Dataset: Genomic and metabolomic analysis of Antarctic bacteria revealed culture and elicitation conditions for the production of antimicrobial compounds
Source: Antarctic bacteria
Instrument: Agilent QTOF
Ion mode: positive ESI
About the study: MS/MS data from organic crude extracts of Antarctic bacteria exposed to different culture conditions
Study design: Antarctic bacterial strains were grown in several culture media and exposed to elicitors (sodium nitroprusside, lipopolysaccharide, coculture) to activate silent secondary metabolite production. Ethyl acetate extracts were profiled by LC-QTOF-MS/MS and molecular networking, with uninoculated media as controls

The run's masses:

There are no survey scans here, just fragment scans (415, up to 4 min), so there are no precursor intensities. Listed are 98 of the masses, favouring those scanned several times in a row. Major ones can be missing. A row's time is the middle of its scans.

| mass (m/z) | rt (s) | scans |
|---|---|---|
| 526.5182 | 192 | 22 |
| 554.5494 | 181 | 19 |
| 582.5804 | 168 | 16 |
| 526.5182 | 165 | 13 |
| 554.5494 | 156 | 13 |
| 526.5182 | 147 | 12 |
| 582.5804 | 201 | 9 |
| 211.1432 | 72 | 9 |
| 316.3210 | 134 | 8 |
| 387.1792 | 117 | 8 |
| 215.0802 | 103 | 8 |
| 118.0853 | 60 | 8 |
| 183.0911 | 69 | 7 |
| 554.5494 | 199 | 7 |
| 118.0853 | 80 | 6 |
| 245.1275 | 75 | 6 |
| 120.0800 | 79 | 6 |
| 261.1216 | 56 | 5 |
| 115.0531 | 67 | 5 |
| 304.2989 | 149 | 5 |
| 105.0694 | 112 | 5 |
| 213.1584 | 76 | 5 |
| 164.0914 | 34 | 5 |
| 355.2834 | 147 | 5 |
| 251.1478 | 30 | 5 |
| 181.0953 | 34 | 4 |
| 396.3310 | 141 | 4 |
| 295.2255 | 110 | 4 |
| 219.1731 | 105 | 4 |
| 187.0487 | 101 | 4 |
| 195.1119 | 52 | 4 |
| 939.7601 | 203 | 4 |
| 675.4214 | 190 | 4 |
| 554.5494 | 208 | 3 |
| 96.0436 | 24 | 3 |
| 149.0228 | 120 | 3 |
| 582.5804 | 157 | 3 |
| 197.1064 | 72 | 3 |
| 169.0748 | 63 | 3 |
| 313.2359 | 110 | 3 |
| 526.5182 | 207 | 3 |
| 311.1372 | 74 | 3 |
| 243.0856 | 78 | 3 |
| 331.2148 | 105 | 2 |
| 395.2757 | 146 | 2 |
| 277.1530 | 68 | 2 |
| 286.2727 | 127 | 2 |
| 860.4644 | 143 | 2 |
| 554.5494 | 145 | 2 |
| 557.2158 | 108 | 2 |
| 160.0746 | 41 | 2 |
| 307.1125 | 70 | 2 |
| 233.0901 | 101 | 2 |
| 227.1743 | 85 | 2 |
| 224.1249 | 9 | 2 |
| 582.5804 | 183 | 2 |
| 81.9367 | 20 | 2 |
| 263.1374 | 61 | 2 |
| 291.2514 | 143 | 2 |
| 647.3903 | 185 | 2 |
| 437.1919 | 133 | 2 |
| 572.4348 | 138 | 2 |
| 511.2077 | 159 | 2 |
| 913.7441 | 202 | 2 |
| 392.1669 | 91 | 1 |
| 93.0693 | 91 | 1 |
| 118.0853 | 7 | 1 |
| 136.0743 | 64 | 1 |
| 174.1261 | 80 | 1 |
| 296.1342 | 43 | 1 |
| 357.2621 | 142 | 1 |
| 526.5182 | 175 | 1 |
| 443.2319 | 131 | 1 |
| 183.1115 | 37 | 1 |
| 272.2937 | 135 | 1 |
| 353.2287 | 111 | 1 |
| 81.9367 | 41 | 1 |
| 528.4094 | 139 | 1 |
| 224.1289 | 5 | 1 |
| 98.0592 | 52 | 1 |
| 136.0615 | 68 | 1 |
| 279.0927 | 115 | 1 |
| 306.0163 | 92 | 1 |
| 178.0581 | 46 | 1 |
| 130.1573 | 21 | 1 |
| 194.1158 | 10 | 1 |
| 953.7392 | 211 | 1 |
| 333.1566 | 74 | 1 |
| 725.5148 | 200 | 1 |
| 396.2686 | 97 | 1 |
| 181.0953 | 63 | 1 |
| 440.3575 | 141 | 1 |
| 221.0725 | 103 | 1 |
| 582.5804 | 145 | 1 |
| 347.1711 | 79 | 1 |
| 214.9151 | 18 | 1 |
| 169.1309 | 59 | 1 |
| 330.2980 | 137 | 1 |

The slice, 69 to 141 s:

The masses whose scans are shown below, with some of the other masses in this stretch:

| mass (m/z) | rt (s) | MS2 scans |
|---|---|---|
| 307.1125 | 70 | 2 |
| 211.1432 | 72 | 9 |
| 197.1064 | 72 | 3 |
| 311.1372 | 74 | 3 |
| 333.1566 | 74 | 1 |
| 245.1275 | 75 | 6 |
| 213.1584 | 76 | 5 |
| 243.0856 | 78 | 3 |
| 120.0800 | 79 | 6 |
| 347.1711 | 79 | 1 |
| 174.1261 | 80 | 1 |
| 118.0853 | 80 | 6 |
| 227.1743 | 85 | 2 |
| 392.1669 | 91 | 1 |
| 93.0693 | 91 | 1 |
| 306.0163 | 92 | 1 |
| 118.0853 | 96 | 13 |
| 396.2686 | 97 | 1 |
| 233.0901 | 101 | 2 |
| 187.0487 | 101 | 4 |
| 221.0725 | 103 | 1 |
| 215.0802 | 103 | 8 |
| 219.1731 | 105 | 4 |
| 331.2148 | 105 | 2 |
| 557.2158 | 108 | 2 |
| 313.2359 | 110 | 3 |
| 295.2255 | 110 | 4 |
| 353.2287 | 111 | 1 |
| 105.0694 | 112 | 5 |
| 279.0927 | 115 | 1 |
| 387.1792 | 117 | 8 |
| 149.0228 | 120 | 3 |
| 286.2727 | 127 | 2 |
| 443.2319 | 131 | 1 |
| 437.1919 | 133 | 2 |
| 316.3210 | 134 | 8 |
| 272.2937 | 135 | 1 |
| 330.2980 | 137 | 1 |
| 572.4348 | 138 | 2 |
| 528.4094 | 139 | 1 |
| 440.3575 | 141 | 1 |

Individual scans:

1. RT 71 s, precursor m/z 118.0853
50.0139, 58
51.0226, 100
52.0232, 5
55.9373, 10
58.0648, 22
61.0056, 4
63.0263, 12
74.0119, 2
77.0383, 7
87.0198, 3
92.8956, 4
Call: Best ion formula, uncertain: C5H12NO2+. (p = 0.67). Class: Carboxylic acids and derivatives.
Annotated peaks: 51.0226: C4H3+; 58.0648: C3H8N+

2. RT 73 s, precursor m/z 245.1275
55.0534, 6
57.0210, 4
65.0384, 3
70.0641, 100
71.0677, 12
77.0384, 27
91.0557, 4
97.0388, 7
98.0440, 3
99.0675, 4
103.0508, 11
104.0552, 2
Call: Composition C14H17N2O2+; not identified further. (p = 1.00).
Annotated peaks: 55.0534: C4H7+; 70.0641: C4H8N+; 77.0384: C6H5+; 97.0388: C4H5N2O+; 103.0508: C3H7N2O2+

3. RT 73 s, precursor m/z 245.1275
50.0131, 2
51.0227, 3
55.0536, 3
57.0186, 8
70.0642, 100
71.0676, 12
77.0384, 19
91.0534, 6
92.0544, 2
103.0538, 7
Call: Likely cyclo(L-Phe-D-Pro), O=C1NC(Cc2ccccc2)C(=O)N2CCCC12 or a close isomer (C14H16N2O2, [M+H]+). (p = 0.71).
Annotated peaks: 70.0642: C4H8N+; 77.0384: C6H5+; 91.0534: C7H7+; 103.0538: C8H7+

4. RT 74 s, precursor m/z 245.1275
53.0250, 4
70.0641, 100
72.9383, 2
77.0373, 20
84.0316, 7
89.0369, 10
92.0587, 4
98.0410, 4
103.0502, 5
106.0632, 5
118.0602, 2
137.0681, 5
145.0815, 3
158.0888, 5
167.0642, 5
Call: Tentatively cyclo(L-Phe-D-Pro), O=C1NC(Cc2ccccc2)C(=O)N2CCCC12 or a related isomer (C14H16N2O2, [M+H]+). (p = 0.68).
Annotated peaks: 70.0641: C4H8N+; 77.0373: C6H5+; 89.0369: C7H5+; 103.0502: C3H7N2O2+; 106.0632: C7H8N+

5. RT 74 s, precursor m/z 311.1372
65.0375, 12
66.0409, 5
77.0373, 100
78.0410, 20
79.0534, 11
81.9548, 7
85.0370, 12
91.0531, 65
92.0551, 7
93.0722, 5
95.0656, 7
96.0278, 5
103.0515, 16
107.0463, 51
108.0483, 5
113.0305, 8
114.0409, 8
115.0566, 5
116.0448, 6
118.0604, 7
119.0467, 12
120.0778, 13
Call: Tentatively cyclo(L-Tyr-Phe), O=C1NC(Cc2ccc(O)cc2)C(=O)NC1Cc1ccccc1 or a related isomer (C18H18N2O3, [M+H]+). (p = 0.51). Class: Carboxylic acids and derivatives.
Possible structures for C18H18N2O3 [M+H]+ (probability): cyclo(L-Tyr-Phe), O=C1NC(Cc2ccc(O)cc2)C(=O)NC1Cc1ccccc1: 0.33; none of these: 0.67
Annotated peaks: 65.0375: C5H5+; 77.0373: C6H5+; 79.0534: C6H7+; 91.0531: C7H7+; 103.0515: C3H7N2O2+; 107.0463: C2H7N2O3+

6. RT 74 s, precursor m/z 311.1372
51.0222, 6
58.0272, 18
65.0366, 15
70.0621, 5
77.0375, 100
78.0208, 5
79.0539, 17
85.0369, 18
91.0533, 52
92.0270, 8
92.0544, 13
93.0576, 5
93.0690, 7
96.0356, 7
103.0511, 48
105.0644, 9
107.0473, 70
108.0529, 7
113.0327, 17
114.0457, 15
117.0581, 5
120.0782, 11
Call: Tentatively cyclo(L-Tyr-Phe), O=C1NC(Cc2ccc(O)cc2)C(=O)NC1Cc1ccccc1 or a related isomer (C18H18N2O3, [M+H]+). (p = 0.51). Class: Carboxylic acids and derivatives.
Possible structures for C18H18N2O3 [M+H]+ (probability): cyclo(L-Tyr-Phe), O=C1NC(Cc2ccc(O)cc2)C(=O)NC1Cc1ccccc1: 0.33; none of these: 0.67
Annotated peaks: 51.0222: C4H3+; 58.0272: C2H4NO+; 77.0375: C6H5+; 79.0539: C6H7+; 91.0533: C7H7+; 93.0690: C7H9+; 103.0511: C3H7N2O2+; 105.0644: C3H9N2O2+; 107.0473: C7H7O+; 113.0327: C4H5N2O2+

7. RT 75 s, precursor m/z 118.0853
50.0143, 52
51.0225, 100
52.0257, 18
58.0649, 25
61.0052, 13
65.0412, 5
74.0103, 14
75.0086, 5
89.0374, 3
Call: Best ion formula, uncertain: C5H12NO2+. (p = 0.67).
Annotated peaks: 51.0225: C4H3+; 58.0649: C3H8N+

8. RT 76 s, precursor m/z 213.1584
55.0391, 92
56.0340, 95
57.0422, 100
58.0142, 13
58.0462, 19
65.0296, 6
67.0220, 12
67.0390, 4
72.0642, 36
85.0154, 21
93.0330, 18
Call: Best ion formula, uncertain: C11H21N2O2+. This scan alone may not settle the call. Much of the strong signal is not assigned to this ion.

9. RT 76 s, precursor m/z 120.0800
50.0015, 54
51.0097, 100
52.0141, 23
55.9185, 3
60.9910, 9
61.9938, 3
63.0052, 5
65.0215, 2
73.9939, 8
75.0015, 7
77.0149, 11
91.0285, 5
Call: Composition C8H10N+; not identified further. (p = 0.99).
Annotated peaks: 50.0015: C3N+

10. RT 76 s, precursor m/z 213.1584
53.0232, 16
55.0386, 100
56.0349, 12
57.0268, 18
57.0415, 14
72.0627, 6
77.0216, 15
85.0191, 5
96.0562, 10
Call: Best ion formula, uncertain: C11H21N2O2+. This scan alone may not settle the call. Much of the strong signal is not assigned to this ion.

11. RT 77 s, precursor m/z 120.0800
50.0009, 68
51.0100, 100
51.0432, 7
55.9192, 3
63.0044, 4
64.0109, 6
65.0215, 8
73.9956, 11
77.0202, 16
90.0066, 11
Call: Composition C8H10N+; not identified further. (p = 0.99).
Annotated peaks: 50.0009: C3N+

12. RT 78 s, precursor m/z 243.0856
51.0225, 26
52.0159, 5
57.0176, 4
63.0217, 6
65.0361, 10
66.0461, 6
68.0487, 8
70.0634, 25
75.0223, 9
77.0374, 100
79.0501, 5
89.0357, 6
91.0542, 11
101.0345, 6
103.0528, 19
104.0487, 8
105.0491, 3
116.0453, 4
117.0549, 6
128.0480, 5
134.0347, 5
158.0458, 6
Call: [M+H]+ of C12H10N4O2. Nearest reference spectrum lumichrome, c1(C)cc2nc3c(=O)[nH]c(=O)[nH]c3nc2cc1C; the fit is partial, so an isomer is as likely. Class: Organoheterocyclic compounds / Pteridines and derivatives.
Annotated peaks: 51.0225: C4H3+; 63.0217: C5H3+; 77.0374: C6H5+; 89.0357: C2H5N2O2+; 91.0542: C7H7+; 101.0345: C3H5N2O2+; 103.0528: C8H7+; 104.0487: C7H6N+; 116.0453: C3H6N3O2+; 128.0480: C9H6N+

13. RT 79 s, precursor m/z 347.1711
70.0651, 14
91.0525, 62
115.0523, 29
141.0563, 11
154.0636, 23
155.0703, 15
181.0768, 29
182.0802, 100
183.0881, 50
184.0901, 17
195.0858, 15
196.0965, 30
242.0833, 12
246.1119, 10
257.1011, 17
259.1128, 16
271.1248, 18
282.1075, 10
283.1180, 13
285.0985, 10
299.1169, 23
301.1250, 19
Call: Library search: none. Formula: undetermined. Low-mass fragments fit 70.0651 C4H8N+.

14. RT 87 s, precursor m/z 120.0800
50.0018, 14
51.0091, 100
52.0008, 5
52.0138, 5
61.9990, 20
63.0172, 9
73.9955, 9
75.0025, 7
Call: Composition C8H10N+; not identified further. (p = 0.99).
Annotated peaks: 50.0018: C3N+

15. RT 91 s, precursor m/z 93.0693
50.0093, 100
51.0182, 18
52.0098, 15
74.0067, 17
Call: Best ion formula, uncertain: C7H9+. This scan alone may not settle the call. Much of the strong signal is not assigned to this ion.

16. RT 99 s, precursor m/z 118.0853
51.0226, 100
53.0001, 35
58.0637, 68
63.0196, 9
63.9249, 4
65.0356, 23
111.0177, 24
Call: Composition C5H12NO2+; not identified further. (p = 1.00).
Annotated peaks: 51.0226: C4H3+; 58.0637: C3H8N+

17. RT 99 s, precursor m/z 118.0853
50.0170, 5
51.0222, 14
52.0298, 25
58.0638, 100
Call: Composition C5H12NO2+; not identified further. (p = 0.96).
Annotated peaks: 51.0222: C4H3+; 58.0638: C3H8N+

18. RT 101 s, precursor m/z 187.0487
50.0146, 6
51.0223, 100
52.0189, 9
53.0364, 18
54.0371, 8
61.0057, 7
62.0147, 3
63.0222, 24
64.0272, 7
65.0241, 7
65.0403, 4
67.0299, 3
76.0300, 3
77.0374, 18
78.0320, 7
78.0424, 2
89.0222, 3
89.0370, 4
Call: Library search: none. Ranked ion formulas (unconfirmed): C10H7N2O2+, score 0.63. Assuming C10H7N2O2+: peaks explained: 78.0320 C5H4N+, 77.0374 C6H5+, 63.0222 C5H3+, 52.0189 C3H2N+, 51.0223 C4H3+.

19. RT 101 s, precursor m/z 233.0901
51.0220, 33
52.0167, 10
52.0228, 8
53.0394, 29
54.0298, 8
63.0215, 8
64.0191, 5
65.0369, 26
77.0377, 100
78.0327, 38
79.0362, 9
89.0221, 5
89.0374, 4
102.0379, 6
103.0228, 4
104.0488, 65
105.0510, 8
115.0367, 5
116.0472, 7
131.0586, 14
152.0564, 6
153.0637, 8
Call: Best ion formula, uncertain: C12H13N2O3+. (p = 0.68).
Annotated peaks: 51.0220: C4H3+; 52.0167: C3H2N+; 53.0394: C4H5+; 63.0215: C5H3+; 64.0191: C4H2N+; 65.0369: C5H5+; 77.0377: C6H5+; 78.0327: C5H4N+; 89.0221: C3H5O3+; 89.0374: C7H5+; 104.0488: C7H6N+; 131.0586: C8H7N2+

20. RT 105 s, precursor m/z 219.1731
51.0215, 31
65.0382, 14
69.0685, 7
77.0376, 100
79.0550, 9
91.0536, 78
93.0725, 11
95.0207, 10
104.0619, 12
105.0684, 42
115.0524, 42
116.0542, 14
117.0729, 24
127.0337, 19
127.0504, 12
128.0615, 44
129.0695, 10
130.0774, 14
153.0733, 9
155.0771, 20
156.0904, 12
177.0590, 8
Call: Composition C15H23O+; not identified further. (p = 0.99).
Annotated peaks: 51.0215: C4H3+; 65.0382: C5H5+; 69.0685: C5H9+; 77.0376: C6H5+; 79.0550: C6H7+; 91.0536: C7H7+; 105.0684: C8H9+; 115.0524: C9H7+

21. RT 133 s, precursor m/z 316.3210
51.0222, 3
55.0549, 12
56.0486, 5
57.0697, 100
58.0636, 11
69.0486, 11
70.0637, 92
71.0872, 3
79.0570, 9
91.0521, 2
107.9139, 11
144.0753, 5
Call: Composition C19H42NO2+; not identified further. (p = 0.96).
Possible structures for C19H41NO2 [M+H]+ (probability): 2-[2-hydroxyethyl(pentadecyl)amino]ethanol, CCCCCCCCCCCCCCCN(CCO)CCO: 0.26; none of these: 0.74
Annotated peaks: 55.0549: C4H7+; 56.0486: C3H6N+; 57.0697: C4H9+; 58.0636: C3H8N+; 70.0637: C4H8N+

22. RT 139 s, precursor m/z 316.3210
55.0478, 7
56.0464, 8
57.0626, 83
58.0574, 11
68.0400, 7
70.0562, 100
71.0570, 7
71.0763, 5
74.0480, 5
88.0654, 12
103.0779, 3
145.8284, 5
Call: Composition C19H42NO2+; not identified further. This scan alone may not settle the call. Much of the strong signal is not assigned to this ion.

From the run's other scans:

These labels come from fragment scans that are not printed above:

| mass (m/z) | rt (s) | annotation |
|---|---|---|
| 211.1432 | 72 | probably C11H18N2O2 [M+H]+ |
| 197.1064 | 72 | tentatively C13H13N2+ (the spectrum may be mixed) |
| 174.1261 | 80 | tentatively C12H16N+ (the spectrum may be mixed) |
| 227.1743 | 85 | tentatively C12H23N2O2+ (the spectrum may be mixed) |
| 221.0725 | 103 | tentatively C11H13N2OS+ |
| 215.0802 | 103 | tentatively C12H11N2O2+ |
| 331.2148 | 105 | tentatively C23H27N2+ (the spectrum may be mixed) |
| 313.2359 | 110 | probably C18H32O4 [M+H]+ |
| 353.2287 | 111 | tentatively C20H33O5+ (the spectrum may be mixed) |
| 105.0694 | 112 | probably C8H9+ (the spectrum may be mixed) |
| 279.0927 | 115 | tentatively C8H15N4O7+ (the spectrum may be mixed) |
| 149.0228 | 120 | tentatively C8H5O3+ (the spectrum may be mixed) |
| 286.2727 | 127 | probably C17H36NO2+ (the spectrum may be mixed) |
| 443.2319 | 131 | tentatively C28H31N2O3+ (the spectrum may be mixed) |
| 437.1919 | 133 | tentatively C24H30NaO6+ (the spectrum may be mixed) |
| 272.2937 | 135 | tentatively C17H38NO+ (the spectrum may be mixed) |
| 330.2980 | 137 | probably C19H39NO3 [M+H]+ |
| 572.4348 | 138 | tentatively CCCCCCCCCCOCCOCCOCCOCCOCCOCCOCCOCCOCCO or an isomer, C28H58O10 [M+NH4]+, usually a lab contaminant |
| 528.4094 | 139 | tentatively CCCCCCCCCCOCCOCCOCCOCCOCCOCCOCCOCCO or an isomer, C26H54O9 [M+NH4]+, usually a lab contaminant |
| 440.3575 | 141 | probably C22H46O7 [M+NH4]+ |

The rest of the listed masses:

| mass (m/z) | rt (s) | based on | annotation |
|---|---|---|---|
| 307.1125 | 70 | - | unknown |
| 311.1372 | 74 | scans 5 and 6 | tentatively cyclo(L-Tyr-Phe) or an isomer, C18H18N2O3 [M+H]+ |
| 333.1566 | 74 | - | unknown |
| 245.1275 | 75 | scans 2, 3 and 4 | likely cyclo(L-Phe-D-Pro) or an isomer, C14H16N2O2 [M+H]+ |
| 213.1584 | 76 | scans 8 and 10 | tentatively C11H21N2O2+ (the spectrum may be mixed) |
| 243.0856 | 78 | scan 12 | tentatively lumichrome or an isomer, C12H10N4O2 [M+H]+ |
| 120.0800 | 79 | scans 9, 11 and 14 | C8H10N+ |
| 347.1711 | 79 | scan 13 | unknown |
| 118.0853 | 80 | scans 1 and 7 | tentatively C5H12NO2+ |
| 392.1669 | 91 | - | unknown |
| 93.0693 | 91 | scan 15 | tentatively C7H9+ (the spectrum may be mixed) |
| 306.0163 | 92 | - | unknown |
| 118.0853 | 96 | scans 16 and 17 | C5H12NO2+ |
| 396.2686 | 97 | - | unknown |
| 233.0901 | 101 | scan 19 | tentatively C12H13N2O3+ |
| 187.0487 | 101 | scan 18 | unknown |
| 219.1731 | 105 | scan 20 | C15H23O+ |
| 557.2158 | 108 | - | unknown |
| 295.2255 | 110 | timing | probably [M+H-H2O]+ of the molecule that gives 313.2359 (C18H32O4) |
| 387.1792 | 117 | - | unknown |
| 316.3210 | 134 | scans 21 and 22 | C19H42NO2+ |

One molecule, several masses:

- At 110 s, 2 masses probably come from one molecule, C18H32O4: 313.2359 [M+H]+ and 295.2255 [M+H-H2O]+.